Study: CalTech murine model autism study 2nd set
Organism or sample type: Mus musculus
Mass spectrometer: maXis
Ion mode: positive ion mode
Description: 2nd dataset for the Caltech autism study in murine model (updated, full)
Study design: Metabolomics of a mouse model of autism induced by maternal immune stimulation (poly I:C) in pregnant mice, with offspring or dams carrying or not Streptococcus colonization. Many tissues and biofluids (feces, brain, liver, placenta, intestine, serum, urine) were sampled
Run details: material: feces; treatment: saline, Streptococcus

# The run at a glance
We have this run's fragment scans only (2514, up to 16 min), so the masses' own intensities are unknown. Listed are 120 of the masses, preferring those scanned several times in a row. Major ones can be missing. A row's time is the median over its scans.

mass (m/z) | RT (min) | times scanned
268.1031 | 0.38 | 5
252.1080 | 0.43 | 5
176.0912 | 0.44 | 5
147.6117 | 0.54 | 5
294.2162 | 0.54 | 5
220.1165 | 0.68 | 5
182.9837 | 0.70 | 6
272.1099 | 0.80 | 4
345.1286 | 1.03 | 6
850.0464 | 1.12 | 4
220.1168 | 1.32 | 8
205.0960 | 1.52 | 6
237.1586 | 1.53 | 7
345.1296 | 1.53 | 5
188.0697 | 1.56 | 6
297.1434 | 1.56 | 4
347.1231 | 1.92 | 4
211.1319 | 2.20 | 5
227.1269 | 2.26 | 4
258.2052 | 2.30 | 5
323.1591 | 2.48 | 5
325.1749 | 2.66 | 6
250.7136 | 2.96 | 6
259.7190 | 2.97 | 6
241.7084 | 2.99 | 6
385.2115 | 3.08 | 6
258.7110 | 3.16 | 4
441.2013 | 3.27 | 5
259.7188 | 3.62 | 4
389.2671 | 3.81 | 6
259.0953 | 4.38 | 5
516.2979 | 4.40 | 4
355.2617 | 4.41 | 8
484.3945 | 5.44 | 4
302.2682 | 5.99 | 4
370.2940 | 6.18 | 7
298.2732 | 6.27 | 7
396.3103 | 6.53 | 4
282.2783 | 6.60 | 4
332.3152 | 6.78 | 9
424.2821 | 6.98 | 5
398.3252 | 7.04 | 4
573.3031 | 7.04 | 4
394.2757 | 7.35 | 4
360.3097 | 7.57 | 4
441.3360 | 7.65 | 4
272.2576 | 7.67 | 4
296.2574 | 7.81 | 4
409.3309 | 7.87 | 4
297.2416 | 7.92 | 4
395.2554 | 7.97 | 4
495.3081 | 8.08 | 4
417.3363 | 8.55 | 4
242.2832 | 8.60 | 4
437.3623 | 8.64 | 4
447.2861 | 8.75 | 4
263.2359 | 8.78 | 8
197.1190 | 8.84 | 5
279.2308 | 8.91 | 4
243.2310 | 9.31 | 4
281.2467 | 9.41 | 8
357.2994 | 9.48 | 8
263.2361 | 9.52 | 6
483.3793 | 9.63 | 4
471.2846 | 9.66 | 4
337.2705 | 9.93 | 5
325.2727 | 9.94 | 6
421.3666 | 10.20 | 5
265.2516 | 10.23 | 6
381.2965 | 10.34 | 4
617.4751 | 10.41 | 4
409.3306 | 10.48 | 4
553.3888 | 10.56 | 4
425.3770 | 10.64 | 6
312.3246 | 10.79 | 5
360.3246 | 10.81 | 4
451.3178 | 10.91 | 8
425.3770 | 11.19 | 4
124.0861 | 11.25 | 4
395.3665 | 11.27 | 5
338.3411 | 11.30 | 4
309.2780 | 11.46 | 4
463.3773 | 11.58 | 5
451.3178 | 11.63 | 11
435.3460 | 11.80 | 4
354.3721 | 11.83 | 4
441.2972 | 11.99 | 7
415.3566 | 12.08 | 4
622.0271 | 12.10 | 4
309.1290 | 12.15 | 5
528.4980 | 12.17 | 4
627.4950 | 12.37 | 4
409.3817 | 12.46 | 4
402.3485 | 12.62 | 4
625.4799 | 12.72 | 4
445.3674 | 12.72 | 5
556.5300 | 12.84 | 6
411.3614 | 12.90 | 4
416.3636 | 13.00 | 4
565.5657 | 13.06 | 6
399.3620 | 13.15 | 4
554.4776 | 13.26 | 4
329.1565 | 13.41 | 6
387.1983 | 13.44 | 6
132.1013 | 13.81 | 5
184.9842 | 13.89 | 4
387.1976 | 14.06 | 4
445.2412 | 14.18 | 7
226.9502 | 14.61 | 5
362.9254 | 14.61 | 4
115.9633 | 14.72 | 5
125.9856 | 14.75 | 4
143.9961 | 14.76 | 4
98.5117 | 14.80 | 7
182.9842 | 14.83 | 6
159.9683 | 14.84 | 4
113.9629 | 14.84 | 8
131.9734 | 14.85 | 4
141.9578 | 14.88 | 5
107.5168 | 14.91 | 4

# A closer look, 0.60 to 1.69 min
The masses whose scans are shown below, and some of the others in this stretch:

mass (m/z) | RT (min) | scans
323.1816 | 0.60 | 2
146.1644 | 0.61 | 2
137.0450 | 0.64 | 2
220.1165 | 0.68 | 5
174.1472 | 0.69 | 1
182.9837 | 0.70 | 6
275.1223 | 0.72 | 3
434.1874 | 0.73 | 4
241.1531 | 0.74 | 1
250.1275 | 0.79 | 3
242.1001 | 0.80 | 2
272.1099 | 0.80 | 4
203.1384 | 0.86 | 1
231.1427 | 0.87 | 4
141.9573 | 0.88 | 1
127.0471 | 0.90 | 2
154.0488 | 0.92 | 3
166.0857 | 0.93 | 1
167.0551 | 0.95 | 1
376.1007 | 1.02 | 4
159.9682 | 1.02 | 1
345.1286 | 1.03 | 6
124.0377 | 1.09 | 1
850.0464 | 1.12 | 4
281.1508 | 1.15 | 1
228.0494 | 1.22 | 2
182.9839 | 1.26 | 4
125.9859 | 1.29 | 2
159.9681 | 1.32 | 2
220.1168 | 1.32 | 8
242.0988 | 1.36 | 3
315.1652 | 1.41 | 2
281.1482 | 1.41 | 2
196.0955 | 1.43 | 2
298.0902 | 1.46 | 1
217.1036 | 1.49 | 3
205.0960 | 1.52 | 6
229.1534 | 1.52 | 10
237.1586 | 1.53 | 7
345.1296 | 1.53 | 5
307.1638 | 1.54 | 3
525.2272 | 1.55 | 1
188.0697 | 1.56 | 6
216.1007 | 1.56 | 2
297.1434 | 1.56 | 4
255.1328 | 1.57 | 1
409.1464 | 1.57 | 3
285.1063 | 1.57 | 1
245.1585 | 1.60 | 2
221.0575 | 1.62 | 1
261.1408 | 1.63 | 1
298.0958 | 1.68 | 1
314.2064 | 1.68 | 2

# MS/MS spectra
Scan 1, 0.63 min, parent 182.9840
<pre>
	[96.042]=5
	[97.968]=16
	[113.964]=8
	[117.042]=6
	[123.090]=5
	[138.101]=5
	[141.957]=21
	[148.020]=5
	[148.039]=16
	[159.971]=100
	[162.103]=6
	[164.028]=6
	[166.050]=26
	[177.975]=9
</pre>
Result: Reads as inorganic or metal-containing ion.

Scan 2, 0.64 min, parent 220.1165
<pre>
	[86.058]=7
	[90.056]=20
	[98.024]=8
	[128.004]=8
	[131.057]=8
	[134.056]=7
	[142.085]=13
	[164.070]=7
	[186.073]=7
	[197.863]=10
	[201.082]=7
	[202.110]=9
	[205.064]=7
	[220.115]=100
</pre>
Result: No formula scored well. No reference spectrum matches.

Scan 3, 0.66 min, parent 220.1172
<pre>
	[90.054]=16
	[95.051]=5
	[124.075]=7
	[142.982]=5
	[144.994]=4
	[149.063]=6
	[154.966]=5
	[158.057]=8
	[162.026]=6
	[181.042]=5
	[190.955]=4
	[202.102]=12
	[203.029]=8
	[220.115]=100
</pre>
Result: Small ions: 90.054 C3H8NO2+. No formula scored well. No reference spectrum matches.

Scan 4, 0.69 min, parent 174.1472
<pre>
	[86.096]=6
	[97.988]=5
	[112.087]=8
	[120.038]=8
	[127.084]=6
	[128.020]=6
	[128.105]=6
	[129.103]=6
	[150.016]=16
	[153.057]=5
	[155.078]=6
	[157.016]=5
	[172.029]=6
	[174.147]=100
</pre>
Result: Mass differences fit C2H6O to 128.105. Small ions: 86.096 C5H12N+. Often a marker: 86.096 (leucine or isoleucine immonium); isomers are possible. No formula scored well. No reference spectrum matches.

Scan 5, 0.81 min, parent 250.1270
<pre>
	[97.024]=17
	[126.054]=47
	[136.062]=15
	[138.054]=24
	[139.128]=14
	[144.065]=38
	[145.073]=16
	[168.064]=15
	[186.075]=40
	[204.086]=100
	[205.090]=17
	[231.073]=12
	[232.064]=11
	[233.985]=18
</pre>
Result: C10H20NO6+; most likely C10H19NO6 as [M+H]+. No structure assigned. This scan alone may not settle the call.
Possible structures for C10H19NO6 [M+H]+ (probability): CCOC1OC(CO)C(O)C(O)C1NC(C)=O, p=0.43 | something else, p=0.57
Assigned peaks: m/z 126.054 C6H8NO2+ | m/z 138.054 C7H8NO2+ | m/z 144.065 C6H10NO3+ (loss of C4H10O3) | m/z 168.064 C8H10NO3+ | m/z 186.075 C8H12NO4+ | m/z 204.086 C8H14NO5+ (loss of C2H6O)

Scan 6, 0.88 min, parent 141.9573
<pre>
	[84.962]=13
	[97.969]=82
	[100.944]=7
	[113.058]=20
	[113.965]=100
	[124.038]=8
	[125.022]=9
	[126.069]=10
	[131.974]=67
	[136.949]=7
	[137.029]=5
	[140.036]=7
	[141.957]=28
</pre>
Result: Reads as inorganic or metal-containing ion.

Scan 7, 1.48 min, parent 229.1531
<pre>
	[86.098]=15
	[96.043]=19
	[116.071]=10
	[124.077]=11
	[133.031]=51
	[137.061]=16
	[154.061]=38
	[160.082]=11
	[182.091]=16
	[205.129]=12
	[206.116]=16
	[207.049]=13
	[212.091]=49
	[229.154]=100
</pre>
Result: Tentative composition C11H21N2O3+. This scan alone may not settle the call.

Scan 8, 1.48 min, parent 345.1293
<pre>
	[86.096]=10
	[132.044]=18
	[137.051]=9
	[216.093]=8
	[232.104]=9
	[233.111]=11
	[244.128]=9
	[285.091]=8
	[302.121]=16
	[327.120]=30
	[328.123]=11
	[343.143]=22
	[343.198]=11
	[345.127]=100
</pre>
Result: Small ions: 86.096 C5H12N+. Often a marker: 86.096 (leucine or isoleucine immonium); isomers are possible. No formula scored well. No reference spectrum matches.

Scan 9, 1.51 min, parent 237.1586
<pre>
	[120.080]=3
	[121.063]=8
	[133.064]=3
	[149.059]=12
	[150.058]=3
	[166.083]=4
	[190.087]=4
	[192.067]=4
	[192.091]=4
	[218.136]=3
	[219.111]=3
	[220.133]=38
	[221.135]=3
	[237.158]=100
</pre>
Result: Tentatively N-(4-aminobutyl)-3-(2-hydroxyphenyl)propanamide, NCCCCNC(=O)CCc1ccccc1O (C13H20N2O2, [M+H]+). This scan alone may not settle the call.
Possible structures for C13H20N2O2 [M+H]+ (probability): N-(4-aminobutyl)-3-(2-hydroxyphenyl)propanamide, NCCCCNC(=O)CCc1ccccc1O, p=0.57 | N-(4-aminobutyl)-3-(4-hydroxyphenyl)propanimidic acid, NCCCCNC(=O)CCc1ccc(O)cc1, p=0.04 | something else, p=0.39
Assigned peaks: m/z 120.080 C8H10N+ (loss of C5H11NO2) | m/z 133.064 C9H9O+ (loss of C4H12N2O) | m/z 149.059 C9H9O2+ (loss of C4H12N2) | m/z 220.133 C13H18NO2+ (loss of NH3) | m/z 237.158 C13H21N2O2+ precursor

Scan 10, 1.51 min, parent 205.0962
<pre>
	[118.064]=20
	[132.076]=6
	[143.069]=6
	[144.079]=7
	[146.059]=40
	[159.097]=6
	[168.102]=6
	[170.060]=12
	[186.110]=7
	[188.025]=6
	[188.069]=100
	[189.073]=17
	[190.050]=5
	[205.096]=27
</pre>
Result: [M+H]+ of C11H12N2O2, probably Tryptophan, NC(Cc1c[nH]c2ccccc12)C(=O)O. Class: Indoles and derivatives.
Possible structures for C11H12N2O2 [M+H]+ (probability): Tryptophan, NC(Cc1c[nH]c2ccccc12)C(=O)O, p=0.88 | something else, p=0.12
Assigned peaks: m/z 118.064 C8H8N+ from *c1c[nH]c2ccccc12 | m/z 144.079 C10H10N+ (loss of CH3NO2) | m/z 146.059 C9H8NO+ (loss of C2H5NO) | m/z 188.069 C11H10NO2+ (loss of NH3) | m/z 205.096 C11H13N2O2+ precursor

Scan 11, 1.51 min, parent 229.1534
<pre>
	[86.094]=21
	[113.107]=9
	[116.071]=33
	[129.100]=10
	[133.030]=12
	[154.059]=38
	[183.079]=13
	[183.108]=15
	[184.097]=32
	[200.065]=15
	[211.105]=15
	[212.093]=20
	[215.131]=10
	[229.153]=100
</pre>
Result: Ion formula C11H21N2O3+; adduct and structure open. This scan alone may not settle the call.

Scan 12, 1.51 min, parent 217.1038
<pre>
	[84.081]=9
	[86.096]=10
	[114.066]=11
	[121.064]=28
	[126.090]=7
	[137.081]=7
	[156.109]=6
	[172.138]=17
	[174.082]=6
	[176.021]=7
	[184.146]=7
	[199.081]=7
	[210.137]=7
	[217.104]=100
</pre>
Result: Small ions: 86.096 C5H12N+. Often a marker: 86.096 (leucine or isoleucine immonium); isomers are possible. No formula scored well. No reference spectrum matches.

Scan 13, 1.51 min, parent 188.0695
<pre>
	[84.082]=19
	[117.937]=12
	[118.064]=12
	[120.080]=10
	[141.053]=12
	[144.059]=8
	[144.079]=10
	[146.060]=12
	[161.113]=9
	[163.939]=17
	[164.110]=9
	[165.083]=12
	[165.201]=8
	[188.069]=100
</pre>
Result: Appears at about the same time as scan 10, and the two masses fit one molecule, C11H12N2O2, as [M+H]+ there and [M+H-NH3]+ here. The ion is then C11H10NO2+.

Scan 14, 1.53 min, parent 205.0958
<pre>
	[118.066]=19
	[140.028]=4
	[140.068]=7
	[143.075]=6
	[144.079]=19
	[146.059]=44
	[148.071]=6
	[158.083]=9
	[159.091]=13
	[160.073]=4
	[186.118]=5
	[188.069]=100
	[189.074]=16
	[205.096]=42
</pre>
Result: [M+H]+ of C11H12N2O2, probably Tryptophan, NC(Cc1c[nH]c2ccccc12)C(=O)O. Class: Indoles and derivatives. This scan alone may not settle the call.
Possible structures for C11H12N2O2 [M+H]+ (probability): Tryptophan, NC(Cc1c[nH]c2ccccc12)C(=O)O, p=0.87 | something else, p=0.13
Assigned peaks: m/z 146.059 C9H8NO+ (loss of C2H5NO) | m/z 159.091 C10H11N2+ tryptophan immonium | m/z 188.069 C11H10NO2+ (loss of NH3) | m/z 205.096 C11H13N2O2+ precursor

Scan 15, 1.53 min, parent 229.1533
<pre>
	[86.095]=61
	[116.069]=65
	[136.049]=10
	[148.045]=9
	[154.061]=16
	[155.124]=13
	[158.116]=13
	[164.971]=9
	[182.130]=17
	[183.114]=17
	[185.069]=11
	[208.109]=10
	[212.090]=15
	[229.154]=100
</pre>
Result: Ion formula C11H21N2O3+; adduct and structure open. This scan alone may not settle the call.

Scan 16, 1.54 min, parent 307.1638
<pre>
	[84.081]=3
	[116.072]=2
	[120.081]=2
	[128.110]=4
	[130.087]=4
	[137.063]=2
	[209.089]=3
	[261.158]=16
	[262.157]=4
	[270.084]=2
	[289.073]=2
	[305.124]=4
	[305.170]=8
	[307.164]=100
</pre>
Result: Mass differences fit CH2O2 to 261.158. Small ions: 120.081 C8H10N+, 84.081 C5H10N+. Often a marker: 84.081 (lysine or pipecolate immonium); isomers are possible. No formula scored well. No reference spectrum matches.

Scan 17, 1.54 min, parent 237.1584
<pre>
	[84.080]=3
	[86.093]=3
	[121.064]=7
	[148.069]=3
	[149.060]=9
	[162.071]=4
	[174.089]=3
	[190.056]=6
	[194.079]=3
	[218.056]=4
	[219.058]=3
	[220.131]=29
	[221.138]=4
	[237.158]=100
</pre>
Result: Tentative composition C13H21N2O2+.
Assigned peaks: m/z 84.080 C5H10N+ (loss of C8H11NO2) | m/z 121.064 C8H9O+ (loss of C5H12N2O) | m/z 220.131 C13H18NO2+ (loss of NH3) | m/z 237.158 C13H21N2O2+ precursor

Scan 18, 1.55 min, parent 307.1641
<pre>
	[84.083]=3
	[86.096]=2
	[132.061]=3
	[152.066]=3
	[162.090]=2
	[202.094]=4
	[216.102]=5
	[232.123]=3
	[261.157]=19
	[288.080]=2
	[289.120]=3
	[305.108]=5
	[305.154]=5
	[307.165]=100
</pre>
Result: Tentative composition C16H23N2O4+.

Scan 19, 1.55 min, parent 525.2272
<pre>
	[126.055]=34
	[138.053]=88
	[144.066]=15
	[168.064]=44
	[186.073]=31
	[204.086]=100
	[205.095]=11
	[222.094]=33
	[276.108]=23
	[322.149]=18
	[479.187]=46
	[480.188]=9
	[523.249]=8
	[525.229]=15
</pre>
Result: Ion formula C21H37N2O13+; adduct and structure open. Class: Organooxygen compounds.
Assigned peaks: m/z 126.055 C6H8NO2+ | m/z 168.064 C8H10NO3+ | m/z 204.086 C8H14NO5+ | m/z 205.095 C11H13N2O2+ | m/z 276.108 C11H18NO7+ | m/z 322.149 C13H24NO8+ | m/z 479.187 C19H31N2O12+ (loss of C2H6O) | m/z 525.229 C21H37N2O13+ precursor

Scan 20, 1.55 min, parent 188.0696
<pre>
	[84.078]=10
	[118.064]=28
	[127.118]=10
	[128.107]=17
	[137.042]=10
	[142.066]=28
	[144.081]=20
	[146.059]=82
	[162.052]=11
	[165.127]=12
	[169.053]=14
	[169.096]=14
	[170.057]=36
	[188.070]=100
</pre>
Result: Appears at about the same time as scan 10, and together they fit one molecule, C11H12N2O2, as [M+H]+ there and [M+H-NH3]+ here. So this ion is probably C11H10NO2+.

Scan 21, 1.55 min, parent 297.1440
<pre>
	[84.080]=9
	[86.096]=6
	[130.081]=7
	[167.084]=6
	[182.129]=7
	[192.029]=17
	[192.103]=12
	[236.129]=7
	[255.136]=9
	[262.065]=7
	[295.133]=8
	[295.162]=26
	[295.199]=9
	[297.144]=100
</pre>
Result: Ion formula C14H21N2O5+; adduct and structure open. This scan alone may not settle the call.

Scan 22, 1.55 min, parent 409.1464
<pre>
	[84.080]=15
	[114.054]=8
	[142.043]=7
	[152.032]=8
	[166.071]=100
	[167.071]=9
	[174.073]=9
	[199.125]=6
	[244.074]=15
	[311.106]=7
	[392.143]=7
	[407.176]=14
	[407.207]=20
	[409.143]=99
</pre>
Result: Small ions: 114.054 C5H8NO2+, 84.080 C5H10N+. No formula scored well. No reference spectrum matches.

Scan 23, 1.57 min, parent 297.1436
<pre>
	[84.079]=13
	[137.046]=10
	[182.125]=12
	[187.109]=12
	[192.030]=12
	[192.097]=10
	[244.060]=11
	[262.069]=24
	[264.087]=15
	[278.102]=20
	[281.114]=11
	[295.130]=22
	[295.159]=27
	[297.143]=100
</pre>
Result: Ion formula C14H21N2O5+; adduct and structure open. This scan alone may not settle the call.

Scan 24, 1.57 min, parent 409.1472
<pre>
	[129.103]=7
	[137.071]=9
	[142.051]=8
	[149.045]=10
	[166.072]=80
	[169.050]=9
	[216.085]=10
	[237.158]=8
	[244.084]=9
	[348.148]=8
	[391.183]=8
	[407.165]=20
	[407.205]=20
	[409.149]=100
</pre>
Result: Small ions: 166.072 C6H8N5O+, 137.071 C7H9N2O+. No formula scored well. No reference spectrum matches.

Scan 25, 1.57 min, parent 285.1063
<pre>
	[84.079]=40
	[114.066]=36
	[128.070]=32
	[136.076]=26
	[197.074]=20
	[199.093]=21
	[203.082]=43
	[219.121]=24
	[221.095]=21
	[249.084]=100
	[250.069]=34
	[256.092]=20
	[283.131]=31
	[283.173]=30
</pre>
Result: Mass differences fit H2O + NH3 to 250.069, 2 H2O to 249.084. Small ions: 128.070 C6H10NO2+, 114.066 C4H8N3O+. No formula scored well. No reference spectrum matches.

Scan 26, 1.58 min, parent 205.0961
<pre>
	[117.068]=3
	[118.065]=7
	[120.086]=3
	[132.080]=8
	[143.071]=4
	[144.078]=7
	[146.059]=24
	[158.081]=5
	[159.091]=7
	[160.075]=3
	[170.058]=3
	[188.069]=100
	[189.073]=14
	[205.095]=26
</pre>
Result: [M+H]+ of C11H12N2O2, probably Tryptophan, NC(Cc1c[nH]c2ccccc12)C(=O)O. Class: Indoles and derivatives.
Possible structures for C11H12N2O2 [M+H]+ (probability): Tryptophan, NC(Cc1c[nH]c2ccccc12)C(=O)O, p=0.82 | something else, p=0.18
Assigned peaks: m/z 118.065 C8H8N+ from *c1c[nH]c2ccccc12 | m/z 132.080 C9H10N+ from *Cc1c[nH]c2ccccc12 | m/z 146.059 C9H8NO+ (loss of C2H5NO) | m/z 159.091 C10H11N2+ tryptophan immonium | m/z 188.069 C11H10NO2+ (loss of NH3) | m/z 205.095 C11H13N2O2+ precursor

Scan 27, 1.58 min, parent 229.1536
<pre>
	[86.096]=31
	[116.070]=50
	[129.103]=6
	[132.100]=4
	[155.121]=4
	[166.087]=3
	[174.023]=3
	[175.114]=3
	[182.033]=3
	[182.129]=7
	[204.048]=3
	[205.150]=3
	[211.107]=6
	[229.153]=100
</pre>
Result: C11H21N2O3+; most likely C11H20N2O3 as [M+H]+. No structure assigned. Class: Carboxylic acids and derivatives.
Possible structures for C11H20N2O3 [M+H]+ (probability): H-Ile-Pro-OH, CCC(C)C(N)C(=O)N1CCCC1C(=O)O, p=0.14 | Leucylproline, CC(C)CC(N)C(=O)N1CCCC1C(=O)O, p=0.12 | something else, p=0.74
Assigned peaks: m/z 86.096 C5H12N+ (loss of C6H9NO3) | m/z 116.070 C5H10NO2+ (loss of C6H11NO) | m/z 129.103 C6H13N2O+ (loss of C5H8O2) | m/z 229.153 C11H21N2O3+ precursor

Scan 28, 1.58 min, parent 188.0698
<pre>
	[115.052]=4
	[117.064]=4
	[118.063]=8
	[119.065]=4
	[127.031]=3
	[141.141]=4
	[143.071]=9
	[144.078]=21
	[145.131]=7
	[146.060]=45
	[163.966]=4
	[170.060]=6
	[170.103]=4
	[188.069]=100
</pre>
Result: Comes out with scan 10, and together they fit one molecule, C11H12N2O2, as [M+H]+ there and [M+H-NH3]+ here. The ion is then C11H10NO2+.
Assigned peaks: m/z 143.071 C10H9N+• | m/z 146.060 C9H8NO+ (loss of C2H2O) | m/z 188.069 C11H10NO2+ precursor

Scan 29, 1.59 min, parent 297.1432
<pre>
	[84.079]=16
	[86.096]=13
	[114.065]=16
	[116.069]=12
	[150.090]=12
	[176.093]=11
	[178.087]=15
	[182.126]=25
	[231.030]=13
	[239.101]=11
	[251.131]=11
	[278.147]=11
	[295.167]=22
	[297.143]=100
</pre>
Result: Ion formula C14H21N2O5+; adduct and structure open. This scan alone may not settle the call.

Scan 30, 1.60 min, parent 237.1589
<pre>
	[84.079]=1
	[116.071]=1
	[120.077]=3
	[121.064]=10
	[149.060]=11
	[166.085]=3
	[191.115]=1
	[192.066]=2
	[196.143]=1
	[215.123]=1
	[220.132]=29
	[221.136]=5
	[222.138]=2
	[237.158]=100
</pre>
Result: Tentatively N-(4-aminobutyl)-3-(2-hydroxyphenyl)propanamide, NCCCCNC(=O)CCc1ccccc1O (C13H20N2O2, [M+H]+). This scan alone may not settle the call.
Possible structures for C13H20N2O2 [M+H]+ (probability): N-(4-aminobutyl)-3-(2-hydroxyphenyl)propanamide, NCCCCNC(=O)CCc1ccccc1O, p=0.58 | N-(4-aminobutyl)-3-(4-hydroxyphenyl)propanimidic acid, NCCCCNC(=O)CCc1ccc(O)cc1, p=0.04 | something else, p=0.38
Assigned peaks: m/z 121.064 C8H9O+ (loss of C5H12N2O) | m/z 149.060 C9H9O2+ (loss of C4H12N2) | m/z 166.085 C9H12NO2+ (loss of C4H9N) | m/z 220.132 C13H18NO2+ (loss of NH3) | m/z 237.158 C13H21N2O2+ precursor

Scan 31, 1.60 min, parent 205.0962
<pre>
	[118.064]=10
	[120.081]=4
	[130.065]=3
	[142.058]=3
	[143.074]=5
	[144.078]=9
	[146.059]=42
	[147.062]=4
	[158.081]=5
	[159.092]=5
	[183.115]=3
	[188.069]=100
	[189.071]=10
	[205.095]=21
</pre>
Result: [M+H]+ of C11H12N2O2, probably Tryptophan, NC(Cc1c[nH]c2ccccc12)C(=O)O. Class: Indoles and derivatives. This scan alone may not settle the call.
Possible structures for C11H12N2O2 [M+H]+ (probability): Tryptophan, NC(Cc1c[nH]c2ccccc12)C(=O)O, p=0.87 | something else, p=0.13
Assigned peaks: m/z 118.064 C8H8N+ from *c1c[nH]c2ccccc12 | m/z 120.081 C8H10N+ (loss of C3H3NO2) | m/z 146.059 C9H8NO+ (loss of C2H5NO) | m/z 188.069 C11H10NO2+ (loss of NH3) | m/z 205.095 C11H13N2O2+ precursor

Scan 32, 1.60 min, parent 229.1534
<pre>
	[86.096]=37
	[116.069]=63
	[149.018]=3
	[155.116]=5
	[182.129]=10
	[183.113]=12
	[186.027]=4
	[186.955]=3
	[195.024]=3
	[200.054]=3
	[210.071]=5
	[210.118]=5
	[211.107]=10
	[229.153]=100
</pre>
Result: Tentative composition C11H21N2O3+. Class: Carboxylic acids and derivatives.
Possible structures for C11H20N2O3 [M+H]+ (probability): H-Ile-Pro-OH, CCC(C)C(N)C(=O)N1CCCC1C(=O)O, p=0.14 | Leucylproline, CC(C)CC(N)C(=O)N1CCCC1C(=O)O, p=0.10 | something else, p=0.76
Assigned peaks: m/z 86.096 C5H12N+ (loss of C6H9NO3) | m/z 116.069 C5H10NO2+ (loss of C6H11NO) | m/z 229.153 C11H21N2O3+ precursor

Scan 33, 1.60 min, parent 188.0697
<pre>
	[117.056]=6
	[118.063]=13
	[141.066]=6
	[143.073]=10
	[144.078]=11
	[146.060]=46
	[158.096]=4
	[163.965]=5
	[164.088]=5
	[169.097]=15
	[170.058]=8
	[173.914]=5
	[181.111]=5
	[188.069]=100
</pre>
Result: Elutes with scan 10, and the two masses fit one molecule, C11H12N2O2, as [M+H]+ there and [M+H-NH3]+ here. The ion is then C11H10NO2+.

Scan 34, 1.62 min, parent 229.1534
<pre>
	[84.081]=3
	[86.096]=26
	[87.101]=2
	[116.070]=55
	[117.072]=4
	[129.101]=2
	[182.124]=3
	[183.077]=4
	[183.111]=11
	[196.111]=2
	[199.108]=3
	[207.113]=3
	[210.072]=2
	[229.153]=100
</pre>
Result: C11H21N2O3+; most likely C11H20N2O3 as [M+H]+. No structure assigned. Class: Carboxylic acids and derivatives.
Possible structures for C11H20N2O3 [M+H]+ (probability): H-Ile-Pro-OH, CCC(C)C(N)C(=O)N1CCCC1C(=O)O, p=0.14 | Leucylproline, CC(C)CC(N)C(=O)N1CCCC1C(=O)O, p=0.09 | something else, p=0.77
Assigned peaks: m/z 84.081 C5H10N+ (loss of C6H11NO3) | m/z 86.096 C5H12N+ (loss of C6H9NO3) | m/z 116.070 C5H10NO2+ (loss of C6H11NO) | m/z 229.153 C11H21N2O3+ precursor

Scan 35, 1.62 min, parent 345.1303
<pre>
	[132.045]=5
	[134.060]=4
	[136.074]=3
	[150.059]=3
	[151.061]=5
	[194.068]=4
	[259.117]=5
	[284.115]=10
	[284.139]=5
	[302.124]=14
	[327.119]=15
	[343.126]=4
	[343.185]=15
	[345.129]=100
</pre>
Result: Mass differences fit H2O to 327.119, HNCO to 302.124. No formula scored well. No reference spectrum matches.

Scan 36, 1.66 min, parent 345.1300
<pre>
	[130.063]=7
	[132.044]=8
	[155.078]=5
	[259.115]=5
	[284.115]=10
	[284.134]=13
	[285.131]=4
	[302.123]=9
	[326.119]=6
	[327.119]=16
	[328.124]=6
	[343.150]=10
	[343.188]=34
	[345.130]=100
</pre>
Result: Mass differences fit H2O to 327.119, HNCO to 302.123. No formula scored well. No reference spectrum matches.

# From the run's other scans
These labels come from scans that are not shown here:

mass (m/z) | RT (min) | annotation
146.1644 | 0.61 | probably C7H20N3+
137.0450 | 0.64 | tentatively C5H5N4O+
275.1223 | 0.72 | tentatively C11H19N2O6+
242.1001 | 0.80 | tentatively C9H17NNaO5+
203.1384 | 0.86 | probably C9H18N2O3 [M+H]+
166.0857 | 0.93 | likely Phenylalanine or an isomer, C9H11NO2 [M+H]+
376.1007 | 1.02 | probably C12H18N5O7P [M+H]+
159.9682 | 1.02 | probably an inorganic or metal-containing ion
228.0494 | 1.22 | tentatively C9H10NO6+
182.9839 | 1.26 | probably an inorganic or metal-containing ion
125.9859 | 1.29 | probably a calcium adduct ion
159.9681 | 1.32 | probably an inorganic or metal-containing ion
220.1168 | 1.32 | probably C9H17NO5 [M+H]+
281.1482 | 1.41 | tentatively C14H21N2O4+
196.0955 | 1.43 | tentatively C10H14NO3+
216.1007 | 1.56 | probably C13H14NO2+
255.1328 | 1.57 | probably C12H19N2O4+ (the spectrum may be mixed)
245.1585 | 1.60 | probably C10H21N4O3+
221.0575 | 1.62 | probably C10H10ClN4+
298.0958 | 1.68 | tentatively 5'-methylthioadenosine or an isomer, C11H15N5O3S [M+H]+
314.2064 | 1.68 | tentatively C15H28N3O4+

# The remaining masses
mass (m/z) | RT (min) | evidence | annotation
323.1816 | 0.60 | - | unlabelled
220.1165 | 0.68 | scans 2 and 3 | unlabelled
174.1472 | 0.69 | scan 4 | unlabelled
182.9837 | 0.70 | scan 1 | probably an inorganic or metal-containing ion
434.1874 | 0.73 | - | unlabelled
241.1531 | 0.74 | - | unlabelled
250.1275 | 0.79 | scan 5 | probably C10H19NO6 [M+H]+
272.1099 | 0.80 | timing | probably [M+Na]+ of the molecule that gives 250.1275 (C10H19NO6)
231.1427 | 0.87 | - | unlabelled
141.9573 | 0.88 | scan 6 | probably an inorganic or metal-containing ion
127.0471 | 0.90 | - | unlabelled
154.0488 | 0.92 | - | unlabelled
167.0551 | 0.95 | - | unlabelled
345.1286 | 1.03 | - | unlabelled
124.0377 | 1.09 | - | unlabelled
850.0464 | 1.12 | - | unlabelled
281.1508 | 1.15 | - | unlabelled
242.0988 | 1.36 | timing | probably [M+Na]+ of the molecule that gives 220.1168 (C9H17NO5)
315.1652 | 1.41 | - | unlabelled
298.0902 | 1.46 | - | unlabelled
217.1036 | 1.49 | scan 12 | unlabelled
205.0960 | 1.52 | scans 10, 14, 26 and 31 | likely Tryptophan, C11H12N2O2 [M+H]+
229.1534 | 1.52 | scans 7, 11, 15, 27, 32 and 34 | probably C11H20N2O3 [M+H]+
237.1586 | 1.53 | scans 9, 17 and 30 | tentatively N-(4-aminobutyl)-3-(2-hydroxyphenyl)propanamide, C13H20N2O2 [M+H]+
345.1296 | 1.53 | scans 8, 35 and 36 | unlabelled
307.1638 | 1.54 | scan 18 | tentatively C16H23N2O4+
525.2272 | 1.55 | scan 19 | C21H37N2O13+
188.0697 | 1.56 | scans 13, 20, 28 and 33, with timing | probably [M+H-NH3]+ of the molecule that gives 205.0960 (likely Tryptophan)
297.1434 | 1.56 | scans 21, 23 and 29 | probably C14H21N2O5+
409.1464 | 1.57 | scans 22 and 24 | unlabelled
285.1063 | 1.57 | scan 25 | unlabelled
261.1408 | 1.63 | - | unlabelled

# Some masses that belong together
- At 0.79 min, 2 masses probably come from one molecule, C10H19NO6: 250.1275 [M+H]+ and 272.1099 [M+Na]+.
- At 1.32 min, 2 masses probably come from one molecule, C9H17NO5: 220.1168 [M+H]+ and 242.0988 [M+Na]+.
- At 1.52 min, 2 masses probably come from one molecule, likely Tryptophan (C11H12N2O2): 205.0960 [M+H]+ and 188.0697 [M+H-NH3]+.